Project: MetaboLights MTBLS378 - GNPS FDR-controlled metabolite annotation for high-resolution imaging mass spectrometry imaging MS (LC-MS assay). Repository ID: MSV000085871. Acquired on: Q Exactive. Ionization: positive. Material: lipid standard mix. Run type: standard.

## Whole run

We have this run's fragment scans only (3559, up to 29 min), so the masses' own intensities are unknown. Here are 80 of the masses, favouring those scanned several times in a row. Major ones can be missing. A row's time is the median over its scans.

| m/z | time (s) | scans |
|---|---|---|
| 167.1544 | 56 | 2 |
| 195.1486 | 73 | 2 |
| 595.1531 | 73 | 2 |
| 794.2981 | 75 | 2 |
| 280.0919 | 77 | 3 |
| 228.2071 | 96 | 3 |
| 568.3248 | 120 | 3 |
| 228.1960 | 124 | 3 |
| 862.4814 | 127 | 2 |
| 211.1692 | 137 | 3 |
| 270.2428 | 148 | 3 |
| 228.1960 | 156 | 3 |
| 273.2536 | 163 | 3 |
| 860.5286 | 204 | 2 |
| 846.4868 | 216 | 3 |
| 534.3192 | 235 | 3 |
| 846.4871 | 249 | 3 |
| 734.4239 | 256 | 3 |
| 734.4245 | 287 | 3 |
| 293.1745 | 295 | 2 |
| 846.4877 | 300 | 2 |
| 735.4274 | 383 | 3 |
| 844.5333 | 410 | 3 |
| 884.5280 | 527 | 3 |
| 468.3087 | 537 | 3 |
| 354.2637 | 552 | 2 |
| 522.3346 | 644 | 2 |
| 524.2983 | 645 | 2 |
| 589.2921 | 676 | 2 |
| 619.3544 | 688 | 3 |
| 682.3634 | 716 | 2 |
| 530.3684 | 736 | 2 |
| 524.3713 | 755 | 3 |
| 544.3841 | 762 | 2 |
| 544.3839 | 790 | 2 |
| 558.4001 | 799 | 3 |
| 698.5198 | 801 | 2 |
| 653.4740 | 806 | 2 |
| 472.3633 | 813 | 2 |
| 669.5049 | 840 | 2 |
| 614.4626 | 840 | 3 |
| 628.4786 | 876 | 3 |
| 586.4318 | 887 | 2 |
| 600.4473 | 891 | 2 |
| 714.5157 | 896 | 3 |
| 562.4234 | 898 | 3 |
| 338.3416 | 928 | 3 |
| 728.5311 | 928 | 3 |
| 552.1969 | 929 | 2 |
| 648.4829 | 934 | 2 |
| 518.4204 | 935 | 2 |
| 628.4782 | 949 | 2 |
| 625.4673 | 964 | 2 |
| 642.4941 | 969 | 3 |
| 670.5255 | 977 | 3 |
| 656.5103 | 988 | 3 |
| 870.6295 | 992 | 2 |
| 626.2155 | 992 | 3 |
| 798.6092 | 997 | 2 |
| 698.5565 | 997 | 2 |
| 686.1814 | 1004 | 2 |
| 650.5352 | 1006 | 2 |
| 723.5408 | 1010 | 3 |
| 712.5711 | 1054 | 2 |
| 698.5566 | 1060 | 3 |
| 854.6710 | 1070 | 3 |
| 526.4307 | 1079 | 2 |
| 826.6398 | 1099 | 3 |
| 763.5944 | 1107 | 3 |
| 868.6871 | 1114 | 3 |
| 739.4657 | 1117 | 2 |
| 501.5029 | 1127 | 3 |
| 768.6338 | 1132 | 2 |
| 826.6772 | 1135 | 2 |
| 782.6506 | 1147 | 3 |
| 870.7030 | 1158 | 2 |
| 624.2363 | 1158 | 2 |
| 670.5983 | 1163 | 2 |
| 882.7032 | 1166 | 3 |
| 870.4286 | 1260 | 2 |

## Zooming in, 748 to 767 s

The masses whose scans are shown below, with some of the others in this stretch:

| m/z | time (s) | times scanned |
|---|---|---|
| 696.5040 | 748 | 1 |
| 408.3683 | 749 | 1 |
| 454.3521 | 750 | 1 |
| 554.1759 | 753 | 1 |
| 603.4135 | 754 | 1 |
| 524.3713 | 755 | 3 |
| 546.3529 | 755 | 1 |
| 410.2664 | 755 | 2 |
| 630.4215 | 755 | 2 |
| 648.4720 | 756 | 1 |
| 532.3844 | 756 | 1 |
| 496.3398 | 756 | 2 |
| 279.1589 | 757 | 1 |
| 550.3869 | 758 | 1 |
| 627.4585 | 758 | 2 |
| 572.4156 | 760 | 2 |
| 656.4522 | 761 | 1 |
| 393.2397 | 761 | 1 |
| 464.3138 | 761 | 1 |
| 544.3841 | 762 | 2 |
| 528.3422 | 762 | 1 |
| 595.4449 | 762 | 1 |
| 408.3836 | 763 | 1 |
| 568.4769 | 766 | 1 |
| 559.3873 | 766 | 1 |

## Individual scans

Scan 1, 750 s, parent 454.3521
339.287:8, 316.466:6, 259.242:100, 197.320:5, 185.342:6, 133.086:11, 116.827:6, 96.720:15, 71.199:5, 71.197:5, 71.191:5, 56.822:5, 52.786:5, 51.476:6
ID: Ion C26H48NO5+, likely [M+NH4]+ of C26H44O5; structure open. This scan alone may not settle the call.
Peak formulas, by exact mass: 259.242 C19H31+ (C7H17NO5 lost)

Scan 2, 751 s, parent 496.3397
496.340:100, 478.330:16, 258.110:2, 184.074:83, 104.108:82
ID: Lipid: LPC 16:0 (C24H50NO7P, [M+H]+).
Peak formulas, by exact mass: 104.108 C5H14NO+; 478.330 C24H49NO6P+ (H2O lost); 496.340 C24H51NO7P+ (precursor)

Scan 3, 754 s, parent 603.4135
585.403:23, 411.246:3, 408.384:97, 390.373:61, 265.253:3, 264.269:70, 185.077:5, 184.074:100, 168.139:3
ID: Precursor loses H2O to 585.403. Ranked ion formulas (unconfirmed): C36H56N2NaO4+ 0.29.

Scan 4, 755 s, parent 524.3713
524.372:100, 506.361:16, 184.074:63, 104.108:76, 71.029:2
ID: LPC 18:0, C26H54NO7P, [M+H]+; lysophosphatidylcholine by its class-specific fragments.
Peak formulas, by exact mass: 104.108 C5H14NO+; 506.361 C26H53NO6P+ (H2O lost); 524.372 C26H55NO7P+ (precursor)

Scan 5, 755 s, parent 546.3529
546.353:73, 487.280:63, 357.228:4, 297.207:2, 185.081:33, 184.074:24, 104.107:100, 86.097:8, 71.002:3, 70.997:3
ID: Elutes with scan 4, and together they fit one molecule, C26H54NO7P, as [M+H]+ there and [M+Na]+ here. The ion is then C26H54NNaO7P+.
Peak formulas, by exact mass: 86.097 C5H12N+; 104.107 C5H14NO+; 185.081 C9H13O4+; 487.280 C23H45NaO7P+ (C3H9N lost); 546.353 C26H54NNaO7P+ (precursor)

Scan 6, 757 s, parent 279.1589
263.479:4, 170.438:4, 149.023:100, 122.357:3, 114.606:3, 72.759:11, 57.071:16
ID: Ion C16H23O4+, likely [M+H]+ of C16H22O4; structure open. This scan alone may not settle the call.
Peak formulas, by exact mass: 57.071 C4H9+; 149.023 C8H5O3+ (C8H18O lost)

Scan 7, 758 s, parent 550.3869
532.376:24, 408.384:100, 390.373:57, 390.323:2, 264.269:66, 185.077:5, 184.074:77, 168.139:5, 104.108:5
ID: lysophosphatidylcholine; LPC 20:1; C28H56NO7P; [M+H]+.
Peak formulas, by exact mass: 104.108 C5H14NO+; 168.139 C10H18NO+; 264.269 C18H34N+; 390.373 C26H48NO+; 408.384 C26H50NO2+ (C2H7O5P lost); 532.376 C28H55NO6P+ (H2O lost)

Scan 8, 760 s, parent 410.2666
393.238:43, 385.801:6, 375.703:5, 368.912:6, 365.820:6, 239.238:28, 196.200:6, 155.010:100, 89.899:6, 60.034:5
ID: Tentative composition C19H41NO6P+. Another ion of the same compound would help confirm this.
Peak formulas, by exact mass: 155.010 C3H8O5P+; 239.238 C16H31O+ (C3H10NO5P lost)

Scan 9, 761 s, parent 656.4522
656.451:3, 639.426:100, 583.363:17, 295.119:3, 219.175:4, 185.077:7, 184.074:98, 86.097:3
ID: Precursor loses NH3 to 639.426. Ranked ion formulas (unconfirmed): C39H62NO7+ 0.90. Assuming C39H62NO7+: fragments: 639.426 C39H59O7+, 583.363 C35H51O7+.

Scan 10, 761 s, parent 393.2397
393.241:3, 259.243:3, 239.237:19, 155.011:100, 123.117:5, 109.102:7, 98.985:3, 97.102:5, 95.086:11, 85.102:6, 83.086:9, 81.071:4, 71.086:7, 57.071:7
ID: Tentative composition C19H38O6P+.
Candidates for C19H37O6P [M+H]+, with the chance of each: CPA(16:0/0:0), CCCCCCCCCCCCCCCC(=O)OCC1COP(=O)(O)O1: 26%; other: 74%
Peak formulas, by exact mass: 57.071 C4H9+; 71.086 C5H11+; 81.071 C6H9+; 83.086 C6H11+; 85.102 C6H13+; 95.086 C7H11+; 97.102 C7H13+; 109.102 C8H13+; 123.117 C9H15+; 155.011 C3H8O5P+; 239.237 C16H31O+ (C3H7O5P lost); 393.241 C19H38O6P+ (precursor)

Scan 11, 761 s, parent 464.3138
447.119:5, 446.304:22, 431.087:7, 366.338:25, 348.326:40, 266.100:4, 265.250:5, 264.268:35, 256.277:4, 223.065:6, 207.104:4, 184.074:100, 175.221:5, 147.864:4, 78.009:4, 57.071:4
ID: A weak lead: CerP 23:1;O2, C23H46NO6P, [M+H]+.
Peak formulas, by exact mass: 57.071 C4H9+; 264.268 C18H34N+; 366.338 C23H44NO2+ (H3PO4 lost); 446.304 C23H45NO5P+ (H2O lost)

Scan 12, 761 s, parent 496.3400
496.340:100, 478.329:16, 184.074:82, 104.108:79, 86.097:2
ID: LPC 16:0, C24H50NO7P, [M+H]+; lysophosphatidylcholine by its class-specific fragments. The spectrum gives chain length, not branching or attachment site.
Peak formulas, by exact mass: 104.108 C5H14NO+; 478.329 C24H49NO6P+ (H2O lost); 496.340 C24H51NO7P+ (precursor)

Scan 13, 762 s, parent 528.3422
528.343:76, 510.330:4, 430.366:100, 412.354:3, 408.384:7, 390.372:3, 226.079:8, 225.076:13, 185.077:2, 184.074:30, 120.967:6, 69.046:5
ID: [M+Na]+ of CerP 26:1;O2, C26H52NO6P.
Peak formulas, by exact mass: 430.366 C26H49NNaO2+ (H3PO4 lost); 528.343 C26H52NNaO6P+ (precursor)

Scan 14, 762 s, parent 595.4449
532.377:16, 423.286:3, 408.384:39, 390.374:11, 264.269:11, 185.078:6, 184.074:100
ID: Tentative composition C30H64N2O7P+.
Peak formulas, by exact mass: 264.269 C18H34N+; 408.384 C26H50NO2+; 532.377 C28H55NO6P+

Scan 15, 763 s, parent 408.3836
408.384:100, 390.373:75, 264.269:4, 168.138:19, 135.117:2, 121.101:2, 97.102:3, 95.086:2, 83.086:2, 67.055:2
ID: Composition C26H50NO2+; not identified further.
Peak formulas, by exact mass: 97.102 C7H13+; 168.138 C10H18NO+; 264.269 C18H34N+ (C8H16O2 lost); 390.373 C26H48NO+ (H2O lost); 408.384 C26H50NO2+ (precursor)

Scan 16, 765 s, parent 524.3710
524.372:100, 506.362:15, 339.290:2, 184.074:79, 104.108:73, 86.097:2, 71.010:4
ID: LPC 18:0, C26H54NO7P, [M+H]+; lysophosphatidylcholine by its class-specific fragments.
Peak formulas, by exact mass: 104.108 C5H14NO+; 506.362 C26H53NO6P+ (H2O lost); 524.372 C26H55NO7P+ (precursor)

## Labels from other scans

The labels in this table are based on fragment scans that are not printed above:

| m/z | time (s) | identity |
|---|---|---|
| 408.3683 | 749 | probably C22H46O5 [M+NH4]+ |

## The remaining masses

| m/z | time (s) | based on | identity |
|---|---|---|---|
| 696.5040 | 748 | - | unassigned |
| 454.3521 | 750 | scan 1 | probably C26H44O5 [M+NH4]+ |
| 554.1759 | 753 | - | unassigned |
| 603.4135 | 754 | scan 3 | unassigned |
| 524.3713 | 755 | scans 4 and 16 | LPC 18:0, C26H54NO7P [M+H]+ |
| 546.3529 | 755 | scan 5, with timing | probably [M+Na]+ of the molecule that gives 524.3713 (LPC 18:0) |
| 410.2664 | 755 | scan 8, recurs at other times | tentatively C19H41NO6P+ (perhaps background, or a peak's tail) |
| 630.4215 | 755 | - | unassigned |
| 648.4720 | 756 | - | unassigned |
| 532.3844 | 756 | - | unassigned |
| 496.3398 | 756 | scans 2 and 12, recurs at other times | LPC 16:0, C24H50NO7P [M+H]+ (perhaps background, or a peak's tail) |
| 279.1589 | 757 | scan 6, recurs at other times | probably C16H22O4 [M+H]+ (perhaps background, or a peak's tail) |
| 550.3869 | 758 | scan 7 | LPC 20:1, C28H56NO7P [M+H]+ |
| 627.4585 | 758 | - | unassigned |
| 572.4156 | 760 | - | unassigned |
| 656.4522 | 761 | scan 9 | unassigned |
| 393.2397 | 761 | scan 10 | tentatively C19H38O6P+ |
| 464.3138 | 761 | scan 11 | tentatively CerP 23:1;O2, C23H46NO6P [M+H]+ |
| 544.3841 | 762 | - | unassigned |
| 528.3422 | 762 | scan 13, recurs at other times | CerP 26:1;O2, C26H52NO6P [M+Na]+ (perhaps background, or a peak's tail) |
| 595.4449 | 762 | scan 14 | tentatively C30H64N2O7P+ |
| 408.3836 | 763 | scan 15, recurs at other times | C26H50NO2+ (perhaps background, or a peak's tail) |
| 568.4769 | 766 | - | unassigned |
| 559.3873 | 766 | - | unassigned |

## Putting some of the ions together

- At 755 s, 2 masses probably come from one molecule, LPC 18:0 (C26H54NO7P): 524.3713 [M+H]+ and 546.3529 [M+Na]+.